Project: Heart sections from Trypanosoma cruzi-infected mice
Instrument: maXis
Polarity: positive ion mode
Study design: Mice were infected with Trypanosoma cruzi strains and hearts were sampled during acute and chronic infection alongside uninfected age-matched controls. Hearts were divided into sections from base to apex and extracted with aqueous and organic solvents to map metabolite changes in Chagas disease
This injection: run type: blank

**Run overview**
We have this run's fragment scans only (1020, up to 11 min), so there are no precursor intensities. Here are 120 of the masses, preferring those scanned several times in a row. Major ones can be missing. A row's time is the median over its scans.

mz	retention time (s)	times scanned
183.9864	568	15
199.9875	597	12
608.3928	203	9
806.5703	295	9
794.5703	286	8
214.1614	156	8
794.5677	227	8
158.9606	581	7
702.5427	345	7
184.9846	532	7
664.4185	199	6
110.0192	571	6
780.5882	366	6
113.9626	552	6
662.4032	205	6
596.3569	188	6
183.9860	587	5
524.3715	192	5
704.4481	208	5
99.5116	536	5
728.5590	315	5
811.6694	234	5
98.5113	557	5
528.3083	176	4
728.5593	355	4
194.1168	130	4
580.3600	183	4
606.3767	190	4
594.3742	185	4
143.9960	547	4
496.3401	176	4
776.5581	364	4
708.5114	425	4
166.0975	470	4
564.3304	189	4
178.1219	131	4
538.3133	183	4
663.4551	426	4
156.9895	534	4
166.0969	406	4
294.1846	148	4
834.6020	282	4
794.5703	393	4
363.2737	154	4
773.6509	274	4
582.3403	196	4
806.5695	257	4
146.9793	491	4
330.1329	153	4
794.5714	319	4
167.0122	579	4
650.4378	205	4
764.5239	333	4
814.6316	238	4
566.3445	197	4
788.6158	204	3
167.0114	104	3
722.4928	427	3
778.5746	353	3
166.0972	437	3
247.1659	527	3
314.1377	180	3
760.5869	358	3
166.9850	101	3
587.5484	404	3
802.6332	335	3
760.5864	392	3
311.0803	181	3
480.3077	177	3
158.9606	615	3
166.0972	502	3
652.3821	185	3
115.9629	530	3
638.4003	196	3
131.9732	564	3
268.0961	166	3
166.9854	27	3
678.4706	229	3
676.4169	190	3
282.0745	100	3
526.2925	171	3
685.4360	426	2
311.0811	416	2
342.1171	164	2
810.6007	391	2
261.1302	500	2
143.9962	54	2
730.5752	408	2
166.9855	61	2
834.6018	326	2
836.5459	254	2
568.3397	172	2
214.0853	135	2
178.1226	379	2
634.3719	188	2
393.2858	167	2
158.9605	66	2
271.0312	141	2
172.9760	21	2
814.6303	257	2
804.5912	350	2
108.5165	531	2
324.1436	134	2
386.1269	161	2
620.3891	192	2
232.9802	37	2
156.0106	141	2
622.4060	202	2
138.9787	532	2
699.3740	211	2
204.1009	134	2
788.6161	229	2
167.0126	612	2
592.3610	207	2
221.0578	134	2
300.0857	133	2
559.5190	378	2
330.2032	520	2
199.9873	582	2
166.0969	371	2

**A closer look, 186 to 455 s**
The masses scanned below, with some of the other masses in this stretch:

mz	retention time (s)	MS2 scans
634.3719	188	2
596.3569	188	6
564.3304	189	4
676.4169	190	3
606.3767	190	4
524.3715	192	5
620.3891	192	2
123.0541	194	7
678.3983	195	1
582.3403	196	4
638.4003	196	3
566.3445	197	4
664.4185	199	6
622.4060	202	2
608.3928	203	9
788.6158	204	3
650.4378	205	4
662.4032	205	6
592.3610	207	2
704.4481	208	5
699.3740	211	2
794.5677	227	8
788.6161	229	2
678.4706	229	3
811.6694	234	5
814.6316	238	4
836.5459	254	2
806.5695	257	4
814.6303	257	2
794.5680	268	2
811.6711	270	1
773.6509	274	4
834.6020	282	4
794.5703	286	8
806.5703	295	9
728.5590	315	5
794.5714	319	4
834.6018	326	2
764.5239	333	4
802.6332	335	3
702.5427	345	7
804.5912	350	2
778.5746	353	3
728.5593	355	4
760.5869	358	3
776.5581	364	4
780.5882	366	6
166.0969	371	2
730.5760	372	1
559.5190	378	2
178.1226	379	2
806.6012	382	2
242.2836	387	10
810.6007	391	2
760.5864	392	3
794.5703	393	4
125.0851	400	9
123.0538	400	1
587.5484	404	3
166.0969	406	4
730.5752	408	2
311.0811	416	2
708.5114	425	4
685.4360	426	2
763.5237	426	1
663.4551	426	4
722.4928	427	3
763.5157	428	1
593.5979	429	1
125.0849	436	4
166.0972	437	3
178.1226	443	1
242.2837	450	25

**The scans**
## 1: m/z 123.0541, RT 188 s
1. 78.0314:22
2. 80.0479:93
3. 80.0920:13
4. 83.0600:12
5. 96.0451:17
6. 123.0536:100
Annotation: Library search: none. Formula: undetermined. Precursor loses HNCO to 80.0479, CH3NO to 78.0314. Small ions: 83.0600 C4H7N2+.

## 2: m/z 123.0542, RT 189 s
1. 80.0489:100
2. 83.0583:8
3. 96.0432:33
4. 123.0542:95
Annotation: [M+H]+ of C6H6N2O, probably Nicotinamide, NC(=O)c1cccnc1. Class: Pyridines and derivatives.
Peaks: 80.0489 C5H6N+ loss of HNCO; 96.0432 C5H6NO+ loss of HCN; 123.0542 C6H7N2O+ (precursor)
Candidates for C6H6N2O [M+H]+, with the chance of each: Nicotinamide, NC(=O)c1cccnc1 0.87; not listed 0.13

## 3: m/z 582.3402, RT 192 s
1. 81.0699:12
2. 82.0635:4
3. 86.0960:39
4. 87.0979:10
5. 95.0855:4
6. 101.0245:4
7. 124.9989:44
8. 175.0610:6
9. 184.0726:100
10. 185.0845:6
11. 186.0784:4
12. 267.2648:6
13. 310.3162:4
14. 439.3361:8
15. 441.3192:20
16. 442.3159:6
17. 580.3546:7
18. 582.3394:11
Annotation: Best ion formula, uncertain: C27H53NO10P+. This ion alone may not settle the call.
Peaks: 81.0699 C6H9+; 86.0960 C5H12N+; 95.0855 C7H11+; 441.3192 C25H45O6+; 582.3394 C27H53NO10P+ (precursor)

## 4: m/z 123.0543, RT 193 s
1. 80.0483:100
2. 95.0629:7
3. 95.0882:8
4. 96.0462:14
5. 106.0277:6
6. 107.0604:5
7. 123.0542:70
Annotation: [M+H]+ of C6H6N2O, probably Nicotinamide, NC(=O)c1cccnc1. Class: Pyridines and derivatives.
Peaks: 80.0483 C5H6N+ loss of HNCO; 106.0277 C6H4NO+ loss of NH3; 123.0542 C6H7N2O+ (precursor)
Candidates for C6H6N2O [M+H]+, with the chance of each: Nicotinamide, NC(=O)c1cccnc1 0.86; not listed 0.14

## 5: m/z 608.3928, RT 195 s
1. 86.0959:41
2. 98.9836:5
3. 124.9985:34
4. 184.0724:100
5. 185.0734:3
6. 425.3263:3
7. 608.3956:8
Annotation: A weak lead: PC 22:1;O, C30H58NO9P, [M+H]+.
Peaks: 86.0959 C5H12N+; 98.9836 H4O4P+

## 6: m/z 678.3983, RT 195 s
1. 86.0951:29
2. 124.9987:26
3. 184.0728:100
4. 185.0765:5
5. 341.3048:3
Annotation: Best ion formula, uncertain: C33H61NO11P+.
Peaks: 86.0951 C5H12N+

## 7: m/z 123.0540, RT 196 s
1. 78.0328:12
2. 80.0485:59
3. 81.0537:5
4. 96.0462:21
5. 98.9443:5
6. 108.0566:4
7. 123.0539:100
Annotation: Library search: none. Formula: undetermined. Precursor loses HNCO to 80.0485, CH3NO to 78.0328. Small ions: 80.0485 C5H6N+, 78.0328 C5H4N+.

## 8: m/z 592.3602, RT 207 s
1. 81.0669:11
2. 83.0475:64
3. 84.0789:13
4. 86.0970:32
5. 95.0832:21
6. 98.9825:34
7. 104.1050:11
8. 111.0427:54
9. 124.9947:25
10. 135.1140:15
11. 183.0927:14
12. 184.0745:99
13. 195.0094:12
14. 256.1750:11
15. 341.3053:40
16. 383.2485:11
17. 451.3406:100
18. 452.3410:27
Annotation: Best ion formula, uncertain: C29H55NO9P+. A better scan would help confirm this.
Peaks: 98.9825 H4O4P+; 111.0427 C6H7O2+; 341.3053 C24H39N+•; 451.3406 C27H47O5+

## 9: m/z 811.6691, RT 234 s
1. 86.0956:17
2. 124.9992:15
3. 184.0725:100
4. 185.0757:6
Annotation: Likely the lipid SM 42:3;O2 (C47H91N2O6P, [M+H]+).
Peaks: 86.0956 C5H12N+

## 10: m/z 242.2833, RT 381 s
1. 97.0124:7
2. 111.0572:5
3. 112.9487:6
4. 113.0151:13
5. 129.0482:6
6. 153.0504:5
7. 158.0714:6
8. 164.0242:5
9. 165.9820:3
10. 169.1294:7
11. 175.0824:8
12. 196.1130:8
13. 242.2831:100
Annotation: Best ion formula, uncertain: C16H36N+.

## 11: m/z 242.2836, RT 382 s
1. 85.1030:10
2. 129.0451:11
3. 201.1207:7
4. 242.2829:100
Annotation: Composition C16H36N+; not identified further.

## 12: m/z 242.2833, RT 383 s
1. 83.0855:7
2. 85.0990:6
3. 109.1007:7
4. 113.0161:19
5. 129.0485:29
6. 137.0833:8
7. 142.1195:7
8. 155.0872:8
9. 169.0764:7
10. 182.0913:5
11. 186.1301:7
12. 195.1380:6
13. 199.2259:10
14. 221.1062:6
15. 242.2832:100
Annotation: Best ion formula, uncertain: C16H36N+.

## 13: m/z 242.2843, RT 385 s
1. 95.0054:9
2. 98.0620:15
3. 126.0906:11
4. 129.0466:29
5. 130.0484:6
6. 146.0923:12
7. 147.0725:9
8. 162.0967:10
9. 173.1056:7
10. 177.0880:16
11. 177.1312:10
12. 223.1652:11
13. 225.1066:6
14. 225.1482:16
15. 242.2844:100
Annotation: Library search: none. Formula: undetermined.

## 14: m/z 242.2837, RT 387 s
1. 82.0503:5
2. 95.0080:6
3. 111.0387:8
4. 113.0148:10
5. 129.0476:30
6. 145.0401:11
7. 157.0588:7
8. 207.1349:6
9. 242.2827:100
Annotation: Composition C16H36N+; not identified further.

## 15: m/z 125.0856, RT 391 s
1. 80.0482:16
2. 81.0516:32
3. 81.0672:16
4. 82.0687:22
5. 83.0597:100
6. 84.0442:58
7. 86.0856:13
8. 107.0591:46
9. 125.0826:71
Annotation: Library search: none. Formula: undetermined.

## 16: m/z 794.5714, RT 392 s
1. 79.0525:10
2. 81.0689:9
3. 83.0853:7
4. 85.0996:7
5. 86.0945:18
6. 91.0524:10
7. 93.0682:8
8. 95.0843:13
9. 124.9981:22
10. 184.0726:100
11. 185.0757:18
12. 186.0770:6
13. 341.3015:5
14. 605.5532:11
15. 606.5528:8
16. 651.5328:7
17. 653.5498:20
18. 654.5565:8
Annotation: Composition C45H81NO8P+; not identified further. Class: Glycerophospholipids. A better scan would help confirm this.
Peaks: 81.0689 C6H9+; 83.0853 C6H11+; 85.0996 C6H13+; 95.0843 C7H11+; 341.3015 C21H41O3+; 651.5328 C43H71O4+; 654.5565 C39H77NO4P+

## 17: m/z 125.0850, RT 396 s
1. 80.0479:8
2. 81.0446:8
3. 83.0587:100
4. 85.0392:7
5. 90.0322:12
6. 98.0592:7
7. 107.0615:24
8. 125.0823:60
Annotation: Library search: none. Formula: undetermined.

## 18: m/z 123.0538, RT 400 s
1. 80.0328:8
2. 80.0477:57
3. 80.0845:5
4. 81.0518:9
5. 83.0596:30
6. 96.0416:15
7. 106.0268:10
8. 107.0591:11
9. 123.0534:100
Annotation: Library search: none. Formula: undetermined. Precursor loses NH3 to 106.0268, HCN to 96.0416, HNCO to 80.0477. Small ions: 107.0591 C6H7N2+, 83.0596 C4H7N2+.

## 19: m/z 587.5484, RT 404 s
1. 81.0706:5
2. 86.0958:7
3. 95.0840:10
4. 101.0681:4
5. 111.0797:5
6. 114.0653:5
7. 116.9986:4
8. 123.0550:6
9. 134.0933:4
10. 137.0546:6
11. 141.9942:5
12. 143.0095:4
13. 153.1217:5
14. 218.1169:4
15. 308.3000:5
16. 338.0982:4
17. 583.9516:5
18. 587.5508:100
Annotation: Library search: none. Formula: undetermined. Small ions: 123.0550 C6H7N2O+, 114.0653 C4H8N3O+, 111.0797 C7H11O+, 86.0958 C5H12N+. Possible markers: 86.0958 (leucine or isoleucine immonium).

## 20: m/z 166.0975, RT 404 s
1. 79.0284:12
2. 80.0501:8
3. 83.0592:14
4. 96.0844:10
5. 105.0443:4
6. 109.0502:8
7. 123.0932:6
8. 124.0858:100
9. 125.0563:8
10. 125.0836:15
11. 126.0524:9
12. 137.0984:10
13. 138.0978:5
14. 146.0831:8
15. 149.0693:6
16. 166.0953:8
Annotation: C8H12N3O+; most likely C8H11N3O as [M+H]+. No structure assigned. A better scan would help confirm this.
Peaks: 79.0284 C4H3N2+ loss of C4H9NO; 83.0592 C4H7N2+ loss of C4H5NO; 105.0443 C6H5N2+ loss of C2H7NO; 124.0858 C6H10N3+ loss of C2H2O; 149.0693 C8H9N2O+ loss of NH3; 166.0953 C8H12N3O+ (precursor)
Candidates for C8H11N3O [M+H]+, with the chance of each: 1-(4,6-dimethyl-1,3,5-triazin-2-yl)propan-2-one, CC(=O)Cc1nc(C)nc(C)n1 0.17; CC(=O)Nc1cnc(C)nc1C (in silico) 0.09; not listed 0.74

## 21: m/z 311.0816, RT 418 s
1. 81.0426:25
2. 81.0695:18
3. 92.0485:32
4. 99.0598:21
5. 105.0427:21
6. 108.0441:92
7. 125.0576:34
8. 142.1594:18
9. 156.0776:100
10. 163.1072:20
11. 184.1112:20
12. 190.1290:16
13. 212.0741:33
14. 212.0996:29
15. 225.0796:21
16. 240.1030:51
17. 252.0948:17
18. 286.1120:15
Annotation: Composition C12H15N4O4S+; not identified further. A better scan would help confirm this.

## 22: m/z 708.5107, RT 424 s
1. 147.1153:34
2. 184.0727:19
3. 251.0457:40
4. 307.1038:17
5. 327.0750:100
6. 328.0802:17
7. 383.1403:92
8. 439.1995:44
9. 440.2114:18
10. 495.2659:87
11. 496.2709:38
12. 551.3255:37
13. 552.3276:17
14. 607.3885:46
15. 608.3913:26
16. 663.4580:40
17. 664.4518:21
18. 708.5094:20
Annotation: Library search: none. Formula: undetermined. Small ions: 147.1153 C11H15+.

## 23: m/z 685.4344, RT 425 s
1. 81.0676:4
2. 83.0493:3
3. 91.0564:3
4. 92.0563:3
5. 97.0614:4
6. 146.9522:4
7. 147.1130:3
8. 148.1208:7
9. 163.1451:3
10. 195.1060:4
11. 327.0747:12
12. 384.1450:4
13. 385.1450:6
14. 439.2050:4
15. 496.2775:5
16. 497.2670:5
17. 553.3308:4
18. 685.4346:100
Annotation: Composition C42H63NaO4P+; not identified further. This ion alone may not settle the call.

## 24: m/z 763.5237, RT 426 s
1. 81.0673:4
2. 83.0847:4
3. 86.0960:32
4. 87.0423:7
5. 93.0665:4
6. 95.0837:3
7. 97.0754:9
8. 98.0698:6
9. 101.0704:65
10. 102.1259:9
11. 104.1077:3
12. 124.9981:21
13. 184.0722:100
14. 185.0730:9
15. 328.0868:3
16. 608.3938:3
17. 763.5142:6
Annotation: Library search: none. Formula: undetermined. Small ions: 101.0704 C4H9N2O+, 98.0698 C4H8N3+, 97.0754 C5H9N2+, 86.0960 C5H12N+.

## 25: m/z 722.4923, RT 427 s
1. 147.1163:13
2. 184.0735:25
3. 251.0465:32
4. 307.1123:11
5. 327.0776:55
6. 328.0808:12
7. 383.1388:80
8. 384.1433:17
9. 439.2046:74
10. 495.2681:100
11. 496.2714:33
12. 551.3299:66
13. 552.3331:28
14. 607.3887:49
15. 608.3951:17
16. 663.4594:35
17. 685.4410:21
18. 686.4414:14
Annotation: Best ion formula, uncertain: C37H73NO10P+. A better scan would help confirm this.

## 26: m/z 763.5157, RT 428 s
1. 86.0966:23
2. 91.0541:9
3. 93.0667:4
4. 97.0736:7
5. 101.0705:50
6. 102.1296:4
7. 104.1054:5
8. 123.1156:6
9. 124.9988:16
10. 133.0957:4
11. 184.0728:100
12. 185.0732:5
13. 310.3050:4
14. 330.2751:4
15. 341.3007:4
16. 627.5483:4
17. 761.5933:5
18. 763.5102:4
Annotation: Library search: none. Formula: undetermined. Small ions: 123.1156 C9H15+, 101.0705 C4H9N2O+, 91.0541 C7H7+, 86.0966 C5H12N+.

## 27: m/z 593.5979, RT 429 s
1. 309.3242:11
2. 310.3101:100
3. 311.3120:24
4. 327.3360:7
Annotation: Composition C38H77N2O2+; not identified further. A better scan would help confirm this.

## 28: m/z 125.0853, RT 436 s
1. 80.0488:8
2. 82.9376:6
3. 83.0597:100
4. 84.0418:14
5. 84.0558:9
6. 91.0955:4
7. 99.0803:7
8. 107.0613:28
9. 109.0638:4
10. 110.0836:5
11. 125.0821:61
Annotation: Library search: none. Formula: undetermined.

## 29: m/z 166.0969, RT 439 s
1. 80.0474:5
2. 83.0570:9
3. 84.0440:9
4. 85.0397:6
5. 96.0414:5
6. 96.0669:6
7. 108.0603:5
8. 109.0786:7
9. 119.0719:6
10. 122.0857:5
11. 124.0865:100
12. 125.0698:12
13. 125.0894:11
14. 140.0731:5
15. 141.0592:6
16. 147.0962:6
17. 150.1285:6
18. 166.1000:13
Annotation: C8H12N3O+; most likely C8H11N3O as [M+H]+. No structure assigned. A better scan would help confirm this.
Peaks: 84.0440 C4H6NO+ loss of C4H6N2; 85.0397 C3H5N2O+ loss of C5H7N; 124.0865 C6H10N3+ loss of C2H2O; 125.0698 C6H9N2O+ loss of C2H3N
Candidates for C8H11N3O [M+H]+, with the chance of each: N-(2,5-dimethylpyrimidin-4-yl)acetamide, CC(=O)Nc1nc(C)ncc1C (in silico) 0.08; CC(=O)Nc1cnc(C)nc1C (in silico) 0.04; CC(=O)Nc1nc(C)cnc1C (in silico) 0.03; not listed 0.85

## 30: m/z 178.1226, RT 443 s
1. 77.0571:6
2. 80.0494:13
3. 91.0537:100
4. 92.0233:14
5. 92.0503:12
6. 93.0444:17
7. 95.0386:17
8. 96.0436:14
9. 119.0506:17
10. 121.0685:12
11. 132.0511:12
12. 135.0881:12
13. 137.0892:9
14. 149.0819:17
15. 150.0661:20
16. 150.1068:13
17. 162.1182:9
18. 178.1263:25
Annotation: C11H16NO+; most likely C11H15NO as [M+H]+. No structure assigned.

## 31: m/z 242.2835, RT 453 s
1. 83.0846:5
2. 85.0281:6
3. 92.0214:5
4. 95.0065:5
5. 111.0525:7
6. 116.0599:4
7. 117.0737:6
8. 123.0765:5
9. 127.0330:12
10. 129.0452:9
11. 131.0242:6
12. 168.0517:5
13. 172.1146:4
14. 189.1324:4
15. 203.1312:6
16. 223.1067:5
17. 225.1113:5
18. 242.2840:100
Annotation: Best ion formula, uncertain: C16H36N+.

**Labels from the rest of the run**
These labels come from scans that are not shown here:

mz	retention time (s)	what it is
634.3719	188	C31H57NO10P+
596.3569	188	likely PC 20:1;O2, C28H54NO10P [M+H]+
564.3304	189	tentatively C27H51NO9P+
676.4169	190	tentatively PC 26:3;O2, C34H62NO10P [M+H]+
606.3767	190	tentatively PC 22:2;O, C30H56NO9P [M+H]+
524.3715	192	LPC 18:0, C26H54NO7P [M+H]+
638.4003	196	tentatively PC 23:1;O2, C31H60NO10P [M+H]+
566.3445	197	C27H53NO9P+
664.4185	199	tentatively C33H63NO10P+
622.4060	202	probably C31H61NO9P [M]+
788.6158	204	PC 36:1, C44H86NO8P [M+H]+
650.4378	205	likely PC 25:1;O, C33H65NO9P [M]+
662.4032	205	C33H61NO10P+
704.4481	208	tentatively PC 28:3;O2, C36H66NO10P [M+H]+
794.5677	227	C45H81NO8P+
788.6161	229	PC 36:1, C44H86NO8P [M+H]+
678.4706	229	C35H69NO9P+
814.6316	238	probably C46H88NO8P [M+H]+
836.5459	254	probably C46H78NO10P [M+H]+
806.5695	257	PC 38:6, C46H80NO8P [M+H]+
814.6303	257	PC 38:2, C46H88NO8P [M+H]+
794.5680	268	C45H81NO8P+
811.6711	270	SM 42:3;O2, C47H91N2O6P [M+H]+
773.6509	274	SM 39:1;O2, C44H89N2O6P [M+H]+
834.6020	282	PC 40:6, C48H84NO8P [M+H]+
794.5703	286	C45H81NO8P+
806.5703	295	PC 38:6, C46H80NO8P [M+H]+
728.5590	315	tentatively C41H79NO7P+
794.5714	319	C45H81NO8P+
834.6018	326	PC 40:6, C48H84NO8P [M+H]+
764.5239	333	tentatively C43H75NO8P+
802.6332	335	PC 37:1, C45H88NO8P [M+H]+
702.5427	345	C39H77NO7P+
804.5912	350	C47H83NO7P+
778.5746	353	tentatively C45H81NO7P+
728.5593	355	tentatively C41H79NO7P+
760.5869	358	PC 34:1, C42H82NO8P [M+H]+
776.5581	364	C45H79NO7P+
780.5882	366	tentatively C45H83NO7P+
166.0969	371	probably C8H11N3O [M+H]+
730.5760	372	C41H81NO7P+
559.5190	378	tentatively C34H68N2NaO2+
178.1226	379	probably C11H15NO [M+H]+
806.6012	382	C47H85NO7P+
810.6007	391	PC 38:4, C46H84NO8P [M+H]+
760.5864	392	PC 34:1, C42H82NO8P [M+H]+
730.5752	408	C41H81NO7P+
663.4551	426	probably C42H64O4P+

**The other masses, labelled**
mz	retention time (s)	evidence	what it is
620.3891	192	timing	probably [M+H-H2O]+ of the molecule that gives 638.4003 (tentatively PC 23:1;O2)
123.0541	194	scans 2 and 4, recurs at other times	likely Nicotinamide, C6H6N2O [M+H]+ (perhaps background, or a peak's tail)
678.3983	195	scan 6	tentatively C33H61NO11P+
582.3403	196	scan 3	tentatively C27H53NO10P+
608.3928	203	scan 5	tentatively PC 22:1;O, C30H58NO9P [M+H]+
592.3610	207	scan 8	tentatively C29H55NO9P+
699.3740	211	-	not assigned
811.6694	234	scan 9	likely SM 42:3;O2, C47H91N2O6P [M+H]+
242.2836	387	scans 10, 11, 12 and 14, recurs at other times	tentatively C16H36N+ (perhaps background, or a peak's tail)
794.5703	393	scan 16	probably C45H81NO8P+
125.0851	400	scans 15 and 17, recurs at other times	not assigned (perhaps background, or a peak's tail)
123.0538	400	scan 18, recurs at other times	not assigned (perhaps background, or a peak's tail)
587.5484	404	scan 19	not assigned
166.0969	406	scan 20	probably C8H11N3O [M+H]+
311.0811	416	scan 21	probably C12H15N4O4S+
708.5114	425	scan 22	not assigned
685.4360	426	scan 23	probably C42H63NaO4P+
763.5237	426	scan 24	not assigned
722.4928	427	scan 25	tentatively C37H73NO10P+
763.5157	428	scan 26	not assigned
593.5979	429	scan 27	probably C38H77N2O2+
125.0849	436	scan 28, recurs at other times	not assigned (perhaps background, or a peak's tail)
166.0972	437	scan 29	probably C8H11N3O [M+H]+
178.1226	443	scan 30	probably C11H15NO [M+H]+
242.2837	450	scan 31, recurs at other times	tentatively C16H36N+ (perhaps background, or a peak's tail)

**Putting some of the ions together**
- At 196 s, 2 masses probably come from one molecule, tentatively PC 23:1;O2 (C31H60NO10P): 638.4003 [M+H]+ and 620.3891 [M+H-H2O]+.